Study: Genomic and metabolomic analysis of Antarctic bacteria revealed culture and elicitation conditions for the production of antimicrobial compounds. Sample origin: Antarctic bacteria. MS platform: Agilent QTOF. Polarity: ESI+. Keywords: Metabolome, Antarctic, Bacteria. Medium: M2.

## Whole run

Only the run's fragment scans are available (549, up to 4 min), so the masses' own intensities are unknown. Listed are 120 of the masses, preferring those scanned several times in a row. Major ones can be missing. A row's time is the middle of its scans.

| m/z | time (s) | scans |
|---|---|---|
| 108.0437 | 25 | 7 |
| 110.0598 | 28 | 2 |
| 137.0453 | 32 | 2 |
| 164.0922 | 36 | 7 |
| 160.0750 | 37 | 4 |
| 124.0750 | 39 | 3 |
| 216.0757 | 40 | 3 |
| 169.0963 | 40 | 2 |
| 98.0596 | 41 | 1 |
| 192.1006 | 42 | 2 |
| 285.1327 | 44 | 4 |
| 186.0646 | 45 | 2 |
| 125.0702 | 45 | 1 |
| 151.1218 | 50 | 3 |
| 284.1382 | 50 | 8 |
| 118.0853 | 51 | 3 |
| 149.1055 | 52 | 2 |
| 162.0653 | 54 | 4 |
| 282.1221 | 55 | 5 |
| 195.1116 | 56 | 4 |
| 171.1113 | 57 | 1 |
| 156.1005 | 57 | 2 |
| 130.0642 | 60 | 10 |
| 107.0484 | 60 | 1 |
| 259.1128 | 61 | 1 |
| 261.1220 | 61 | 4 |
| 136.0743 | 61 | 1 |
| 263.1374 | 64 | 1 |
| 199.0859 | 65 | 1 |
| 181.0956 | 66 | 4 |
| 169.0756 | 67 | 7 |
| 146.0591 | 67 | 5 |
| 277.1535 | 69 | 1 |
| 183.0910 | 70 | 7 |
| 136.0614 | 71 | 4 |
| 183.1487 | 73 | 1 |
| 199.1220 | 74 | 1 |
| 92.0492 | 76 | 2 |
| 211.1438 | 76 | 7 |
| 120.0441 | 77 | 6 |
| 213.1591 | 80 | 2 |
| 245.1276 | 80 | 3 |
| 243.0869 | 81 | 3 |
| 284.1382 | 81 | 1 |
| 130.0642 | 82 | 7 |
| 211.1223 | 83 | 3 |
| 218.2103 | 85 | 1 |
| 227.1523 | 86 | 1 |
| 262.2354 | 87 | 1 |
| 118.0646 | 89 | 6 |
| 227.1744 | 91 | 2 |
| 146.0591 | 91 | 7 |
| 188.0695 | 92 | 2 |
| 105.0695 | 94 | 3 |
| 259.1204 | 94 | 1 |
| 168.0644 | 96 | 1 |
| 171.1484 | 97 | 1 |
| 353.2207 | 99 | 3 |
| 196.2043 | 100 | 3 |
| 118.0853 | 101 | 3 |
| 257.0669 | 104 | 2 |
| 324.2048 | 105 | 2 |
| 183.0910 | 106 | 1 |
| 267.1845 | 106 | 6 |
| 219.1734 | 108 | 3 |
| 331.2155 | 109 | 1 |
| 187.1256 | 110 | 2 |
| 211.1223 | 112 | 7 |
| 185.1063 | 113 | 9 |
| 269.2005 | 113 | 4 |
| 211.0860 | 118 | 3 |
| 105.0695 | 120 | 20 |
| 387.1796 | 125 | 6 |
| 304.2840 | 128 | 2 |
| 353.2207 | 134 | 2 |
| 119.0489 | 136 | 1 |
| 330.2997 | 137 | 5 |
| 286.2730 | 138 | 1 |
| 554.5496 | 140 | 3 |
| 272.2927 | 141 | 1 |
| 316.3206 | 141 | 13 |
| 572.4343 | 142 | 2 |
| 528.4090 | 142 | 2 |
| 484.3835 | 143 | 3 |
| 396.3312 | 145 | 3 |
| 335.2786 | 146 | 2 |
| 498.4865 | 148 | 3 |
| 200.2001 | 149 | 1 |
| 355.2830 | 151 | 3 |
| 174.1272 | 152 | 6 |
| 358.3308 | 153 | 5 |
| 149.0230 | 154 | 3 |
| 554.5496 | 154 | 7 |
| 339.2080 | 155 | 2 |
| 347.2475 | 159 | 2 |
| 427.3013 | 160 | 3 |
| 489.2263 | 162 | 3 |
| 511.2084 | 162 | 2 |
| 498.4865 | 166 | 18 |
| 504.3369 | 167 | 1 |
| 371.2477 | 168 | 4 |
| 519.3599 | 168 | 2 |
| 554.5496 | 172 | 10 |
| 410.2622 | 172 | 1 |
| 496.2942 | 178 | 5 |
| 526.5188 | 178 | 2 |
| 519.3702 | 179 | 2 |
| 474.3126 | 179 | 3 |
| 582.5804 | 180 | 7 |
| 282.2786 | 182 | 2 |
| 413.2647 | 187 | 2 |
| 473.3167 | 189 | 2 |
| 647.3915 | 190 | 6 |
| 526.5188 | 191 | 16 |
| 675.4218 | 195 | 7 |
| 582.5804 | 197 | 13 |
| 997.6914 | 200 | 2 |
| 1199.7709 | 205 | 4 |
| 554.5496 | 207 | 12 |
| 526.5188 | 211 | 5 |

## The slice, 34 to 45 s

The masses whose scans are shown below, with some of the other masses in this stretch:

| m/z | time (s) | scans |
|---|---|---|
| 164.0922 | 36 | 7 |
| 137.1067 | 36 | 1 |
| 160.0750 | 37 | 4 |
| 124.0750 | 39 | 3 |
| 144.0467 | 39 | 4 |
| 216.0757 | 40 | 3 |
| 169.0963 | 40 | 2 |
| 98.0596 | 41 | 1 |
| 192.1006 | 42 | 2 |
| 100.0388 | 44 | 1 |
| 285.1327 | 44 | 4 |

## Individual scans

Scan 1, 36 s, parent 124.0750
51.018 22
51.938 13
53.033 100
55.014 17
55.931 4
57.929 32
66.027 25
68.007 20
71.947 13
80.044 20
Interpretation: Ion formula C7H10NO+; adduct and structure open. This scan alone may not settle the call. Some main peaks are unassigned, so the spectrum may be mixed.

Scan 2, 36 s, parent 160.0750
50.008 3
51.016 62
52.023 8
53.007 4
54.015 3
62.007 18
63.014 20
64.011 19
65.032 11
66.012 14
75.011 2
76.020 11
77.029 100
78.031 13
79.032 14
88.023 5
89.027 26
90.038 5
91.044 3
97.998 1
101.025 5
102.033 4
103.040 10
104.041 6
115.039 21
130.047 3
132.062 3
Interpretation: Best ion formula, uncertain: C10H10NO+. Some main peaks are unassigned, so the spectrum may be mixed.

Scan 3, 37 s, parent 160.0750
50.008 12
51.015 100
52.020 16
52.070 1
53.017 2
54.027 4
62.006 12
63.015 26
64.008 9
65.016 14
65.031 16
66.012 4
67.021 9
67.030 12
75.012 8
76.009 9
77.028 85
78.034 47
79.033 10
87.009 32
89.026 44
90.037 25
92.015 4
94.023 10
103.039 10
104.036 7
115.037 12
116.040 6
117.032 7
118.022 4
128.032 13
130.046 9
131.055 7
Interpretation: Ion formula C10H10NO+; adduct and structure open. This scan alone may not settle the call. Some main peaks are unassigned, so the spectrum may be mixed.

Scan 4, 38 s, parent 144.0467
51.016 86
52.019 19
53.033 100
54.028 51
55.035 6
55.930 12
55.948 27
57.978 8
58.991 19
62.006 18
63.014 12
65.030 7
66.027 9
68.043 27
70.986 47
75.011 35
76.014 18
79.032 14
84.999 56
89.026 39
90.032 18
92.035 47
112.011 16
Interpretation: Best ion formula, uncertain: C6H10NOS+. This scan alone may not settle the call. Some main peaks are unassigned, so the spectrum may be mixed.

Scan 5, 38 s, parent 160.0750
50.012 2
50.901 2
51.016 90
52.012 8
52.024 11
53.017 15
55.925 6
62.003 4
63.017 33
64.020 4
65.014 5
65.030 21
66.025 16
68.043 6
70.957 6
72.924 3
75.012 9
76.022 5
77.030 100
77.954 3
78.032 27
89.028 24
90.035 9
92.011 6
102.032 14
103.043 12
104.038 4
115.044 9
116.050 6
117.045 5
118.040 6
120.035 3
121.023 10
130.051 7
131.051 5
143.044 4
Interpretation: Best ion formula, uncertain: C10H10NO+. Some main peaks are unassigned, so the spectrum may be mixed.

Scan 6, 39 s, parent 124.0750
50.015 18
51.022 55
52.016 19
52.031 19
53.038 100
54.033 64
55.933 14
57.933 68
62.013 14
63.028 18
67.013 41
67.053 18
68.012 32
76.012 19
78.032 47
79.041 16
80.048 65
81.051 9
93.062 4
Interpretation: Likely formula C7H9NO ([M+H]+, ion C7H10NO+). Estimated probability 0.89.
Peak assignments: m/z 51.022 C4H3+ (C3H7NO lost) | m/z 53.038 C4H5+ (C3H5NO lost) | m/z 54.033 C3H4N+ (C4H6O lost) | m/z 67.053 C5H7+ (C2H3NO lost) | m/z 68.012 C3H2NO+ (C4H8 lost) | m/z 78.032 C5H4N+ (C2H6O lost) | m/z 80.048 C5H6N+ (C2H4O lost)

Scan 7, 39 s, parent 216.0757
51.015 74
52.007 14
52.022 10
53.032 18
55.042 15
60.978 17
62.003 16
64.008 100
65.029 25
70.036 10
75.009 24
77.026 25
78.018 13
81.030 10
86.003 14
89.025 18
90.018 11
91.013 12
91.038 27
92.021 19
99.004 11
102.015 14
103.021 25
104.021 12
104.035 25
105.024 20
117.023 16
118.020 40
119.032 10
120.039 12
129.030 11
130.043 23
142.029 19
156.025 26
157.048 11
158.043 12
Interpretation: Best ion formula, uncertain: C11H10N3O2+. This scan alone may not settle the call. Some main peaks are unassigned, so the spectrum may be mixed.

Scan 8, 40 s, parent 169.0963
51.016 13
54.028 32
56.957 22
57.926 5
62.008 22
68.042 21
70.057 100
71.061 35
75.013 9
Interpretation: Best ion formula, uncertain: C8H13N2O2+. This scan alone may not settle the call. Some main peaks are unassigned, so the spectrum may be mixed.

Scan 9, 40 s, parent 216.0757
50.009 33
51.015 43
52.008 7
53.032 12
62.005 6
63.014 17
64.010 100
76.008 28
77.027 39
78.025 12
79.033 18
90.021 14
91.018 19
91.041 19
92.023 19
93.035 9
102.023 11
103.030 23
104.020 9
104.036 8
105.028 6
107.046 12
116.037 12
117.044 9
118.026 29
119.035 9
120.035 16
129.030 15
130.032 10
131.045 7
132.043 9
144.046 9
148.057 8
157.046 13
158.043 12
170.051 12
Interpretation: Best ion formula, uncertain: C11H10N3O2+. This scan alone may not settle the call. Some main peaks are unassigned, so the spectrum may be mixed.

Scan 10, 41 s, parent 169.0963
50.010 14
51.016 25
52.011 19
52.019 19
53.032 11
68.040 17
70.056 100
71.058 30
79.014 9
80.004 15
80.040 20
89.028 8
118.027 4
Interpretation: Likely formula C8H12N2O2 ([M+H]+, ion C8H13N2O2+). Some main peaks are unassigned, so the spectrum may be mixed.

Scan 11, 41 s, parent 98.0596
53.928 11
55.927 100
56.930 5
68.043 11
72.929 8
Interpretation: Best ion formula, uncertain: C5H8NO+. Some main peaks are unassigned, so the spectrum may be mixed.

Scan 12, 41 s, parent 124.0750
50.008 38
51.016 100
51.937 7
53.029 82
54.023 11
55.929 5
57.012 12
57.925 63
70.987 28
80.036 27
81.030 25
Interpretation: Ion formula C7H10NO+; adduct and structure open. Some main peaks are unassigned, so the spectrum may be mixed.

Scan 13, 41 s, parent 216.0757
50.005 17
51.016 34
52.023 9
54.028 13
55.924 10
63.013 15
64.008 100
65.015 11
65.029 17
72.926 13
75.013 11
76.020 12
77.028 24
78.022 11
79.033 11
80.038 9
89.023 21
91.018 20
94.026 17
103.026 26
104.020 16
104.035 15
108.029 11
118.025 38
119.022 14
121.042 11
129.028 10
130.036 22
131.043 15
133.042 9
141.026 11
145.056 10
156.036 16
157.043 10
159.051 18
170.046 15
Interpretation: Best ion formula, uncertain: C11H10N3O2+. This scan alone may not settle the call. Some main peaks are unassigned, so the spectrum may be mixed.

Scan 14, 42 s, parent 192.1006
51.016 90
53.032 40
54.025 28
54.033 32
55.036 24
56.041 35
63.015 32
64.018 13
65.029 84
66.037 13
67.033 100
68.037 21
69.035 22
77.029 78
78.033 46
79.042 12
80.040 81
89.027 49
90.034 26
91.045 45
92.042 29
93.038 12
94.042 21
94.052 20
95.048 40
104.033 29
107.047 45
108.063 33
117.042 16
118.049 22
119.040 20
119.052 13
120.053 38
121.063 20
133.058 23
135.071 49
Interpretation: Best ion formula, uncertain: C11H14NO2+. This scan alone may not settle the call. Some main peaks are unassigned, so the spectrum may be mixed.

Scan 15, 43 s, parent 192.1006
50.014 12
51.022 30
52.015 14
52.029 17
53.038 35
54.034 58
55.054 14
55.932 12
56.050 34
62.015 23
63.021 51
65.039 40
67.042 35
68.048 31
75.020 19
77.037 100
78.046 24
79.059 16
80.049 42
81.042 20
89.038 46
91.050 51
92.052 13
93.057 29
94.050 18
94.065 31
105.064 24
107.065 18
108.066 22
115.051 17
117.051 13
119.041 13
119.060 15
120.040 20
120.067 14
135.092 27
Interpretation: Best ion formula, uncertain: C11H14NO2+. Estimated probability 0.84.
Peak assignments: m/z 51.022 C4H3+ | m/z 53.038 C4H5+ | m/z 54.034 C3H4N+ | m/z 55.054 C4H7+ | m/z 56.050 C3H6N+ | m/z 63.021 C5H3+ | m/z 65.039 C5H5+ | m/z 68.048 C4H6N+ | m/z 77.037 C6H5+ | m/z 80.049 C5H6N+ | m/z 89.038 C7H5+ | m/z 94.065 C6H8N+ (C5H6O2 lost)

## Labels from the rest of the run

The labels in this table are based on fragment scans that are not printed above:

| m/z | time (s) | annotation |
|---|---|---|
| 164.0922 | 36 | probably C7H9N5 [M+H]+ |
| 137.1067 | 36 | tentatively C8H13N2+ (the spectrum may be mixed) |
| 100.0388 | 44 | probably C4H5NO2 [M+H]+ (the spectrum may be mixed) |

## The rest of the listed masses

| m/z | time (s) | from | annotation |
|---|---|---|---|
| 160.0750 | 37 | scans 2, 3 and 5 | tentatively C10H10NO+ (the spectrum may be mixed) |
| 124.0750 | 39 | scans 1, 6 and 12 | probably C7H9NO [M+H]+ |
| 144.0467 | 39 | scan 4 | tentatively C6H10NOS+ (the spectrum may be mixed) |
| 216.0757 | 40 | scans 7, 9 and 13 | tentatively C11H10N3O2+ (the spectrum may be mixed) |
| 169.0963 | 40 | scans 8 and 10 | probably C8H12N2O2 [M+H]+ (the spectrum may be mixed) |
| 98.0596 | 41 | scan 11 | tentatively C5H8NO+ (the spectrum may be mixed) |
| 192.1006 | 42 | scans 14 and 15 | tentatively C11H14NO2+ (the spectrum may be mixed) |
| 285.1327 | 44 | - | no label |